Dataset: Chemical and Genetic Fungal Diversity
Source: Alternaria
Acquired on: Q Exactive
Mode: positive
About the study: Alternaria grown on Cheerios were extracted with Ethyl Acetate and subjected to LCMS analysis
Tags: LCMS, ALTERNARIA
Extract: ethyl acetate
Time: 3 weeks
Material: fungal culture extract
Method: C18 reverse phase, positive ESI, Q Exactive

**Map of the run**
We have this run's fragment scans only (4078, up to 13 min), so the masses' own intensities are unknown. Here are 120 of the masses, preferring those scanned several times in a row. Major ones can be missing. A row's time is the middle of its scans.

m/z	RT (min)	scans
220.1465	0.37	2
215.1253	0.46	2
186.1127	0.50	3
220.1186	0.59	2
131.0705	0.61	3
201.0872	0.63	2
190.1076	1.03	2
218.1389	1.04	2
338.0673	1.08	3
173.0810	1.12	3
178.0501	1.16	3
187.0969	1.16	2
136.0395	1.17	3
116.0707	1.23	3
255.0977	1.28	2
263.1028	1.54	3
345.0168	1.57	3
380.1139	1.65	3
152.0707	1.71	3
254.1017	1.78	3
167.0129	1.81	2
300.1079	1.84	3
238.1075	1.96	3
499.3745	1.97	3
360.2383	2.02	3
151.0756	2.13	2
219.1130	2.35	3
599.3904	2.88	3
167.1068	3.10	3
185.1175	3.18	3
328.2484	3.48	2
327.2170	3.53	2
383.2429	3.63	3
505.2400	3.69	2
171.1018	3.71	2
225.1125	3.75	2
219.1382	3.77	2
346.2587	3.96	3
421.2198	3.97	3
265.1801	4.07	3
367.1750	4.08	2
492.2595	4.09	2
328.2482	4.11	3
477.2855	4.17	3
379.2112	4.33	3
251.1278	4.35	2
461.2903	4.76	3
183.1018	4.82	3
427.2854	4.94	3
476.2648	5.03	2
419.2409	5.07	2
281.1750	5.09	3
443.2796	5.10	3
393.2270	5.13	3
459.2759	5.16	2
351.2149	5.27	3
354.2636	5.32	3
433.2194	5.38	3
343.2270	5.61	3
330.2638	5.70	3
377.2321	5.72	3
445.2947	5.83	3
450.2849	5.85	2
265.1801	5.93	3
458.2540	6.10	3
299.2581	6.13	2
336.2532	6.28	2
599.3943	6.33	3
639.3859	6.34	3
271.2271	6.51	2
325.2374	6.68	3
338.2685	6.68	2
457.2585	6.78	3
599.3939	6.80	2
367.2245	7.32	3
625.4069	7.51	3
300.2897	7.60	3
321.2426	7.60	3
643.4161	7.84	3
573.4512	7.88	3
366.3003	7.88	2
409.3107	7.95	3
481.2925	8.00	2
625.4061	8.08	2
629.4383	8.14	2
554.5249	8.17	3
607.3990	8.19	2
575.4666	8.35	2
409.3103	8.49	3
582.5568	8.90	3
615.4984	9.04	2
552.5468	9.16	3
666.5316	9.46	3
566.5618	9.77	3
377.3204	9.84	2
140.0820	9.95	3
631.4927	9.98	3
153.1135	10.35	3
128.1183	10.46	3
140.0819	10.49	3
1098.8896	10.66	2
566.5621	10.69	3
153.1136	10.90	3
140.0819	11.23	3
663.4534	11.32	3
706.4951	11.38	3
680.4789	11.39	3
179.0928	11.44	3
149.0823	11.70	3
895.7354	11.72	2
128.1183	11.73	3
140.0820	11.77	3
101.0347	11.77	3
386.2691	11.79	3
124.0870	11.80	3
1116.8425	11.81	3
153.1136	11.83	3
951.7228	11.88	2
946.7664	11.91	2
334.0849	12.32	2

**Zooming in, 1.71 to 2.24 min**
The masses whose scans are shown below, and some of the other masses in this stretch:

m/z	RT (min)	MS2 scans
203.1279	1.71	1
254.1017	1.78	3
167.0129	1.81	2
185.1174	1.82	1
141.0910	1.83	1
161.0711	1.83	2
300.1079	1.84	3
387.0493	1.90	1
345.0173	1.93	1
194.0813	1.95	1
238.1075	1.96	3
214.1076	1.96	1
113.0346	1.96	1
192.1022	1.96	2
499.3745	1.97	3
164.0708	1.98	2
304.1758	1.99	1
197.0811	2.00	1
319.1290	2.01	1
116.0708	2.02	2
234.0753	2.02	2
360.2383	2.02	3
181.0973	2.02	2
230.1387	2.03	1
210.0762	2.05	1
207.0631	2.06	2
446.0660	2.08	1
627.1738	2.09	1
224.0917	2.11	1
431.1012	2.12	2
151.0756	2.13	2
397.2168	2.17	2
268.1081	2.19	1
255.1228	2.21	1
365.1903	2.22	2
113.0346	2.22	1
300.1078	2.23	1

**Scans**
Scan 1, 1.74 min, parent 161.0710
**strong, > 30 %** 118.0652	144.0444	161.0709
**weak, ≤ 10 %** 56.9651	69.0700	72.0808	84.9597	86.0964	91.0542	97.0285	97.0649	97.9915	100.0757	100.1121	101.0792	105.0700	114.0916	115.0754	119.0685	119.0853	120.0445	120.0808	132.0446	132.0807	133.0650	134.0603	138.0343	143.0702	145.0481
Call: Likely formula C9H8N2O ([M+H]+, ion C9H9N2O+). Estimated probability 0.97.
Annotated peaks: 161.0709: C9H9N2O+ precursor | 144.0444: C9H6NO+ (loss of NH3) | 118.0652: C8H8N+ (loss of HNCO)

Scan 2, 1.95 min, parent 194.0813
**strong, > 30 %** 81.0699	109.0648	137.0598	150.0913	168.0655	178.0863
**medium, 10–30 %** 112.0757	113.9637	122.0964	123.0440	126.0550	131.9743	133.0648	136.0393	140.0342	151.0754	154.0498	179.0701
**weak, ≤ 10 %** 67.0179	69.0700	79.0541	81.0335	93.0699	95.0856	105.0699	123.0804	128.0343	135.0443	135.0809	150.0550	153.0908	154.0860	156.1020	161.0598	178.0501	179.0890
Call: Composition C10H12NO3+; not identified further. Estimated probability 0.96.
Annotated peaks: 178.0501: C9H8NO3+ (loss of CH4) | 168.0655: C8H10NO3+ (loss of C2H2) | 154.0498: C7H8NO3+ (loss of C3H4) | 151.0754: C9H11O2+ (loss of HNCO) | 150.0913: C9H12NO+ (loss of CO2) | 150.0550: C8H8NO2+ (loss of C2H4O) | 140.0342: C6H6NO3+ (loss of C4H6) | 137.0598: C8H9O2+ (loss of C2H3NO) | 136.0393: C7H6NO2+ (loss of C3H6O) | 135.0809: C9H11O+ (loss of CHNO2) | 135.0443: C8H7O2+ (loss of C2H5NO) | 133.0648: C9H9O+ (loss of CH3NO2) | 128.0343: C5H6NO3+ (loss of C5H6) | 126.0550: C6H8NO2+ (loss of C4H4O) | 123.0804: C8H11O+ (loss of C2HNO2) | 123.0440: C7H7O2+ (loss of C3H5NO) | 122.0964: C8H12N+ (loss of C2O3) | 112.0757: C6H10NO+ (loss of C4H2O2) | 109.0648: C7H9O+ (loss of C3H3NO2) | 105.0699: C8H9+ (loss of C2H3NO3) | 95.0856: C7H11+ (loss of C3HNO3) | 93.0699: C7H9+ (loss of C3H3NO3) | 81.0699: C6H9+ (loss of C4H3NO3) | 81.0335: C5H5O+ (loss of C5H7NO2) | 79.0541: C6H7+ (loss of C4H5NO3) | 69.0700: C5H9+ (loss of C5H3NO3) | 67.0179: C4H3O+ (loss of C6H9NO2)

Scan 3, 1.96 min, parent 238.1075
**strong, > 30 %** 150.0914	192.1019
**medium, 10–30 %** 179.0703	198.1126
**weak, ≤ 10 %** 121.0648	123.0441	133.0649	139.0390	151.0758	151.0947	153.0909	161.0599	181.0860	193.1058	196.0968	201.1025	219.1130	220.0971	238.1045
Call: Likely formula C12H15NO4 ([M+H]+, ion C12H16NO4+). Estimated probability 0.98. Class: Carboxylic acids and derivatives.
Annotated peaks: 196.0968: C10H14NO3+ (loss of C2H2O) | 192.1019: C11H14NO2+ (loss of CH2O2) | 179.0703: C10H11O3+ (loss of C2H5NO) | 150.0914: C9H12NO+ (loss of C3H4O3) | 123.0441: C7H7O2+ (loss of C5H9NO2) | 121.0648: C8H9O+ (loss of C4H7NO3)

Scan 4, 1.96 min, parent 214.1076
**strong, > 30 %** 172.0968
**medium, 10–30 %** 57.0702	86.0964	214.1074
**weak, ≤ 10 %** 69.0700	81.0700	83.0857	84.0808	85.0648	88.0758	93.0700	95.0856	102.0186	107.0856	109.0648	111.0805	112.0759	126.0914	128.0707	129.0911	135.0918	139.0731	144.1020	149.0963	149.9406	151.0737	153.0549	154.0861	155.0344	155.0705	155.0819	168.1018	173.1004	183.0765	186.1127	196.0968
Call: Likely formula C10H15NO4 ([M+H]+, ion C10H16NO4+). Estimated probability 0.79.
Annotated peaks: 214.1074: C10H16NO4+ precursor | 172.0968: C8H14NO3+ (loss of C2H2O) | 155.0705: C8H11O3+ (loss of C2H5NO) | 86.0964: C5H12N+ (loss of C5H4O4) | 85.0648: C5H9O+ (loss of C5H7NO3) | 57.0702: C4H9+ (loss of C6H7NO4)

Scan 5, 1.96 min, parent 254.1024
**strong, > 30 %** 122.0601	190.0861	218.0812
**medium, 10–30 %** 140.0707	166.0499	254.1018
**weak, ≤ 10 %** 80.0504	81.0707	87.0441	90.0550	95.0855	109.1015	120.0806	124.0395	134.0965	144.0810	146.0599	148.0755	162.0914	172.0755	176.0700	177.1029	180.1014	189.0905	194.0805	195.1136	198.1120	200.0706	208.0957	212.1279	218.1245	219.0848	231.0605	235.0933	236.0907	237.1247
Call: Composition C12H16NO5+; not identified further. Estimated probability 0.99.
Annotated peaks: 254.1018: C12H16NO5+ precursor | 218.0812: C12H12NO3+ (loss of 2 H2O) | 200.0706: C12H10NO2+ (loss of 3 H2O) | 190.0861: C11H12NO2+ (loss of CH2O2 + H2O) | 176.0700: C10H10NO2+ (loss of C2H6O3) | 172.0755: C11H10NO+ | 166.0499: C8H8NO3+ (loss of C4H8O2) | 162.0914: C10H12NO+ (loss of C2H4O4) | 140.0707: C7H10NO2+ (loss of C5H6O3) | 122.0601: C7H8NO+ (loss of C5H8O4) | 90.0550: C3H8NO2+ (loss of C9H8O3) | 87.0441: C4H7O2+ (loss of C8H9NO3)

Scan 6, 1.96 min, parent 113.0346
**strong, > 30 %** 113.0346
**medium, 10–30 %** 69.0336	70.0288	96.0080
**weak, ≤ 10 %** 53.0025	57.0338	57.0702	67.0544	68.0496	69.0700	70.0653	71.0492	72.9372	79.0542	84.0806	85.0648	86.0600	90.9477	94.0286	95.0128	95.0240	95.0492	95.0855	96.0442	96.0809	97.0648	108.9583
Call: Likely formula C4H4N2O2 ([M+H]+, ion C4H5N2O2+).

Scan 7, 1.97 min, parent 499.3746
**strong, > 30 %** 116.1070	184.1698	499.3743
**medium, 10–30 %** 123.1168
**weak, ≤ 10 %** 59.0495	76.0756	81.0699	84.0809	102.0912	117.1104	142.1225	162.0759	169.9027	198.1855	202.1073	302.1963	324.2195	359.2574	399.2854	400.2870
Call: Likely formula C27H50N2O6 ([M+H]+, ion C27H51N2O6+). Estimated probability 0.94.
Annotated peaks: 499.3743: C27H51N2O6+ precursor | 399.2854: C21H39N2O5+ (loss of C6H12O) | 302.1963: C15H28NO5+ (loss of C12H23NO) | 202.1073: C9H16NO4+ | 198.1855: C12H24NO+ | 184.1698: C11H22NO+ | 142.1225: C8H16NO+ | 123.1168: C9H15+ | 116.1070: C6H14NO+ | 102.0912: C5H12NO+ | 84.0809: C5H10N+

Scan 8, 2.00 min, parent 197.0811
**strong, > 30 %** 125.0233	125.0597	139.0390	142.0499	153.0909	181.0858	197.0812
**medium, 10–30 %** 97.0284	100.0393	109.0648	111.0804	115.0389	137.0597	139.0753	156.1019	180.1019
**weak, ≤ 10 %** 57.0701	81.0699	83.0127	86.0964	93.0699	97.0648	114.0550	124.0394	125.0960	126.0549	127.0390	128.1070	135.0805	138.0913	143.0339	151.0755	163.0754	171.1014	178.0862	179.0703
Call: Composition C10H13O4+; not identified further. Estimated probability 0.99.
Annotated peaks: 197.0812: C10H13O4+ precursor | 153.0909: C9H13O2+ (loss of CO2) | 143.0339: C6H7O4+ (loss of C4H6) | 139.0753: C8H11O2+ (loss of C2H2O2) | 139.0390: C7H7O3+ (loss of C3H6O) | 137.0597: C8H9O2+ (loss of C2H4O2) | 135.0805: C9H11O+ (loss of CH2O3) | 127.0390: C6H7O3+ (loss of C4H6O) | 125.0960: C8H13O+ (loss of C2O3) | 125.0597: C7H9O2+ (loss of C3H4O2) | 125.0233: C6H5O3+ (loss of C4H8O) | 115.0389: C5H7O3+ (loss of C5H6O) | 111.0804: C7H11O+ (loss of C3H2O3) | 109.0648: C7H9O+ (loss of C3H4O3) | 97.0648: C6H9O+ (loss of C4H4O3) | 97.0284: C5H5O2+ (loss of C5H8O2) | 93.0699: C7H9+ (loss of C3H4O4) | 83.0127: C4H3O2+ (loss of C6H10O2) | 81.0699: C6H9+ (loss of C4H4O4) | 57.0701: C4H9+ (loss of C6H4O4)

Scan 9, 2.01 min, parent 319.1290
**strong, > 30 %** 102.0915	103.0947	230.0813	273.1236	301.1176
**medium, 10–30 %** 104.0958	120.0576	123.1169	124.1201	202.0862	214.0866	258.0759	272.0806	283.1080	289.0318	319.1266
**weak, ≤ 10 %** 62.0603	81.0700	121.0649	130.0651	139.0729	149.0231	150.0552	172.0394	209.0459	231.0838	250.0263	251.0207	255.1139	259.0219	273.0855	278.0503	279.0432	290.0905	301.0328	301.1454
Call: Likely formula C16H18N2O5 ([M+H]+, ion C16H19N2O5+). Estimated probability 0.83.
Annotated peaks: 319.1266: C16H19N2O5+ precursor | 301.1176: C16H17N2O4+ (loss of H2O) | 283.1080: C16H15N2O3+ (loss of 2 H2O) | 273.1236: C15H17N2O3+ (loss of CH2O2) | 258.0759: C14H12NO4+ (loss of C2H7NO) | 255.1139: C15H15N2O2+ (loss of CH2O2 + H2O) | 230.0813: C13H12NO3+ (loss of C3H7NO2) | 214.0866: C13H12NO2+ (loss of C3H7NO3) | 202.0862: C12H12NO2+ (loss of C4H7NO3) | 172.0394: C10H6NO2+ (loss of C6H13NO3) | 150.0552: C8H8NO2+ (loss of C8H11NO3) | 149.0231: C8H5O3+ (loss of C8H14N2O2) | 130.0651: C9H8N+ (loss of C7H11NO5) | 123.1169: C9H15+ (loss of C7H4N2O5) | 121.0649: C8H9O+ (loss of C8H10N2O4) | 120.0576: C8H8O+• | 102.0915: C5H12NO+ | 81.0700: C6H9+ | 62.0603: C2H8NO+

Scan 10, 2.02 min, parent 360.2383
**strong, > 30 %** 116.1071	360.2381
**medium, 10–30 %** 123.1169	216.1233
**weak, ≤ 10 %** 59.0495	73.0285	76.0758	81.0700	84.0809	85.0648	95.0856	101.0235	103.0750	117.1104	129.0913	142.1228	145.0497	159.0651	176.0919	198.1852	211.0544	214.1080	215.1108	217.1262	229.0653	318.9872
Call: Likely formula C18H33NO6 ([M+H]+, ion C18H34NO6+). Estimated probability 0.95.
Annotated peaks: 360.2381: C18H34NO6+ precursor | 216.1233: C10H18NO4+ (loss of C8H16O2) | 176.0919: C7H14NO4+ (loss of C11H20O2) | 159.0651: C7H11O4+ | 145.0497: C6H9O4+ | 142.1228: C8H16NO+ | 123.1169: C9H15+ | 116.1071: C6H14NO+ | 84.0809: C5H10N+ | 81.0700: C6H9+ | 76.0758: C3H10NO+ | 73.0285: C3H5O2+

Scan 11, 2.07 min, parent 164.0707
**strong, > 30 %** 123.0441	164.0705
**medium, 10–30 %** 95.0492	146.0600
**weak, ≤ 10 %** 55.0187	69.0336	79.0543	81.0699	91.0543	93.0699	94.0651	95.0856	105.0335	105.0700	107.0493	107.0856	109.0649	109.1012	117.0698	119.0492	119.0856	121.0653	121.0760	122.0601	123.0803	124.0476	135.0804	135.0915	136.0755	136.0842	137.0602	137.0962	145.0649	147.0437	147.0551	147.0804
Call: Composition C9H10NO2+; not identified further. Estimated probability 0.96.
Annotated peaks: 164.0705: C9H10NO2+ precursor | 147.0437: C9H7O2+ (loss of NH3) | 146.0600: C9H8NO+ (loss of H2O) | 136.0755: C8H10NO+ (loss of CO) | 123.0441: C7H7O2+ (loss of C2H3N) | 122.0601: C7H8NO+ (loss of C2H2O) | 119.0492: C8H7O+ (loss of CH3NO) | 107.0493: C7H7O+ (loss of C2H3NO) | 105.0700: C8H9+ (loss of CHNO2) | 95.0492: C6H7O+ (loss of C3H3NO) | 93.0699: C7H9+ (loss of C2HNO2) | 91.0543: C7H7+ (loss of C2H3NO2) | 81.0699: C6H9+ (loss of C3HNO2) | 79.0543: C6H7+ (loss of C3H3NO2)

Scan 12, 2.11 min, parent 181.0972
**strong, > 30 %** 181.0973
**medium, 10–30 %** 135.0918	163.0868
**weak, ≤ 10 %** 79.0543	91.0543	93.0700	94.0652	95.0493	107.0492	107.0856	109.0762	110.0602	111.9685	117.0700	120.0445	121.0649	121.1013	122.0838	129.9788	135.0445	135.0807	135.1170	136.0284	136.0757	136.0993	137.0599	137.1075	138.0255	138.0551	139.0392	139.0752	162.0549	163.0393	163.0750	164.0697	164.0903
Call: Composition C9H13N2O2+; not identified further. Estimated probability 0.99.
Annotated peaks: 181.0973: C9H13N2O2+ precursor | 164.0697: C9H10NO2+ (loss of NH3) | 163.0868: C9H11N2O+ (loss of H2O) | 138.0551: C7H8NO2+ (loss of C2H5N) | 137.1075: C8H13N2+ (loss of CO2) | 137.0599: C8H9O2+ (loss of CH4N2) | 136.0993: C8H12N2+• | 136.0757: C8H10NO+ (loss of CH3NO) | 135.0918: C8H11N2+ (loss of CH2O2) | 135.0445: C8H7O2+ (loss of CH6N2) | 121.0649: C8H9O+ (loss of CH4N2O) | 120.0445: C7H6NO+ (loss of C2H7NO) | 107.0856: C8H11+ (loss of CH2N2O2) | 107.0492: C7H7O+ (loss of C2H6N2O) | 95.0493: C6H7O+ (loss of C3H6N2O) | 94.0652: C6H8N+ (loss of C3H5NO2) | 93.0700: C7H9+ (loss of C2H4N2O2) | 91.0543: C7H7+ (loss of C2H6N2O2) | 79.0543: C6H7+ (loss of C3H6N2O2)

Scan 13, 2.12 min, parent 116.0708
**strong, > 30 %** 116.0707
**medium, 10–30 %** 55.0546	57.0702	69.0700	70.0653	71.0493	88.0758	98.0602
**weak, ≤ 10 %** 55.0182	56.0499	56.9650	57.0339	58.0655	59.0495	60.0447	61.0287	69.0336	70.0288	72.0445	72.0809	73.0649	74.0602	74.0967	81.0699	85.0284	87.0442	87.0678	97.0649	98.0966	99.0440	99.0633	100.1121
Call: Composition C5H10NO2+; not identified further. Estimated probability 1.00.
Annotated peaks: 116.0707: C5H10NO2+ precursor | 99.0440: C5H7O2+ (loss of NH3) | 98.0602: C5H8NO+ (loss of H2O) | 88.0758: C4H10NO+ (loss of CO) | 87.0442: C4H7O2+ (loss of CH3N) | 74.0602: C3H8NO+ (loss of C2H2O) | 73.0649: C4H9O+ (loss of HNCO) | 72.0809: C4H10N+ (loss of CO2) | 72.0445: C3H6NO+ (loss of C2H4O) | 71.0493: C4H7O+ (loss of CH3NO) | 70.0653: C4H8N+ (loss of CH2O2) | 69.0336: C4H5O+ (loss of CH5NO) | 60.0447: C2H6NO+ (loss of C3H4O) | 59.0495: C3H7O+ (loss of C2H3NO) | 58.0655: C3H8N+ (loss of C2H2O2) | 57.0702: C4H9+ (loss of CHNO2) | 57.0339: C3H5O+ (loss of C2H5NO) | 56.0499: C3H6N+ (loss of C2H4O2) | 55.0546: C4H7+ (loss of CH3NO2) | 55.0182: C3H3O+ (loss of C2H7NO)

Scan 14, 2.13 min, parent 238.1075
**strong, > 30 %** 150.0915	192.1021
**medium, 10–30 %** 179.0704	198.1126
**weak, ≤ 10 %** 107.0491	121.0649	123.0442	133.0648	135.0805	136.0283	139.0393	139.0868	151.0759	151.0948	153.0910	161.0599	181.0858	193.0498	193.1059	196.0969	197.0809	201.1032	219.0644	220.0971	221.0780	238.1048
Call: Likely formula C12H15NO4 ([M+H]+, ion C12H16NO4+). Estimated probability 0.98.
Annotated peaks: 238.1048: C12H16NO4+ precursor | 196.0969: C10H14NO3+ (loss of C2H2O) | 192.1021: C11H14NO2+ (loss of CH2O2) | 179.0704: C10H11O3+ (loss of C2H5NO) | 150.0915: C9H12NO+ (loss of C3H4O3) | 133.0648: C9H9O+ (loss of C3H7NO3) | 123.0442: C7H7O2+ (loss of C5H9NO2) | 121.0649: C8H9O+ (loss of C4H7NO3)

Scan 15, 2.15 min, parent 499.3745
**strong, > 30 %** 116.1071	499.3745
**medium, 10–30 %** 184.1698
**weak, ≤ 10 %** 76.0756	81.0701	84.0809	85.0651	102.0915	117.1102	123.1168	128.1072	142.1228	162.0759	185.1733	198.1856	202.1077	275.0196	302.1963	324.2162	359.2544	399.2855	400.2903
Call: Likely formula C27H50N2O6 ([M+H]+, ion C27H51N2O6+). Estimated probability 0.94.
Annotated peaks: 499.3745: C27H51N2O6+ precursor | 399.2855: C21H39N2O5+ (loss of C6H12O) | 302.1963: C15H28NO5+ (loss of C12H23NO) | 202.1077: C9H16NO4+ | 198.1856: C12H24NO+ | 184.1698: C11H22NO+ | 142.1228: C8H16NO+ | 123.1168: C9H15+ | 116.1071: C6H14NO+ | 102.0915: C5H12NO+ | 84.0809: C5H10N+

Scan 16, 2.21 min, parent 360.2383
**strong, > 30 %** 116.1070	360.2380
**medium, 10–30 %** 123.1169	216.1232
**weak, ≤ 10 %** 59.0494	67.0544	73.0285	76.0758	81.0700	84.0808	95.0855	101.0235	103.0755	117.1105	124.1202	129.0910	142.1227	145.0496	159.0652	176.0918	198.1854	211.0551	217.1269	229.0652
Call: Likely formula C18H33NO6 ([M+H]+, ion C18H34NO6+). Estimated probability 0.95.
Annotated peaks: 360.2380: C18H34NO6+ precursor | 216.1232: C10H18NO4+ (loss of C8H16O2) | 145.0496: C6H9O4+ | 142.1227: C8H16NO+ | 123.1169: C9H15+ | 116.1070: C6H14NO+ | 84.0808: C5H10N+ | 81.0700: C6H9+ | 76.0758: C3H10NO+ | 73.0285: C3H5O2+

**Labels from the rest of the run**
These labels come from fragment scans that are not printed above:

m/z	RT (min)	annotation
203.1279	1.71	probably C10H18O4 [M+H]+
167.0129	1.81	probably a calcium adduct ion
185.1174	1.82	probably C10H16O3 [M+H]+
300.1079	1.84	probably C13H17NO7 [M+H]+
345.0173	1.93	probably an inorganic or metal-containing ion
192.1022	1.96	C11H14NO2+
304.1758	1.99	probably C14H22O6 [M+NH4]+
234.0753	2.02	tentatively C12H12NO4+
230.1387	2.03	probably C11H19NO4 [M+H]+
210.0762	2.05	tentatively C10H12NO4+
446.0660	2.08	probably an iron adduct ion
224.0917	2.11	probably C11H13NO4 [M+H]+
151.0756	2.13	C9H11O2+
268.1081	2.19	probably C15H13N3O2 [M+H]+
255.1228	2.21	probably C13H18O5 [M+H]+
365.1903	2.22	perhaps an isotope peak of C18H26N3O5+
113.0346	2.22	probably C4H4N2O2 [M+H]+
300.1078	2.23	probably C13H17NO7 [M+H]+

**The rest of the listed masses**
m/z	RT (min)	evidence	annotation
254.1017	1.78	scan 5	C12H16NO5+
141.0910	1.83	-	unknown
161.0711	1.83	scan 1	probably C9H8N2O [M+H]+
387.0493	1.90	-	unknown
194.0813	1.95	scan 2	C10H12NO3+
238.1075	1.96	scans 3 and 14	probably C12H15NO4 [M+H]+
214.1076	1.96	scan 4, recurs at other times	probably C10H15NO4 [M+H]+ (perhaps background, or a peak's tail)
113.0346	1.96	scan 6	probably C4H4N2O2 [M+H]+
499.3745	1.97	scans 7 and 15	probably C27H50N2O6 [M+H]+
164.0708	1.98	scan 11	C9H10NO2+
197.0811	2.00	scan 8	C10H13O4+
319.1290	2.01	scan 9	probably C16H18N2O5 [M+H]+
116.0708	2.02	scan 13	C5H10NO2+
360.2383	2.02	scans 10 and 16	probably C18H33NO6 [M+H]+
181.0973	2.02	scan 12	C9H13N2O2+
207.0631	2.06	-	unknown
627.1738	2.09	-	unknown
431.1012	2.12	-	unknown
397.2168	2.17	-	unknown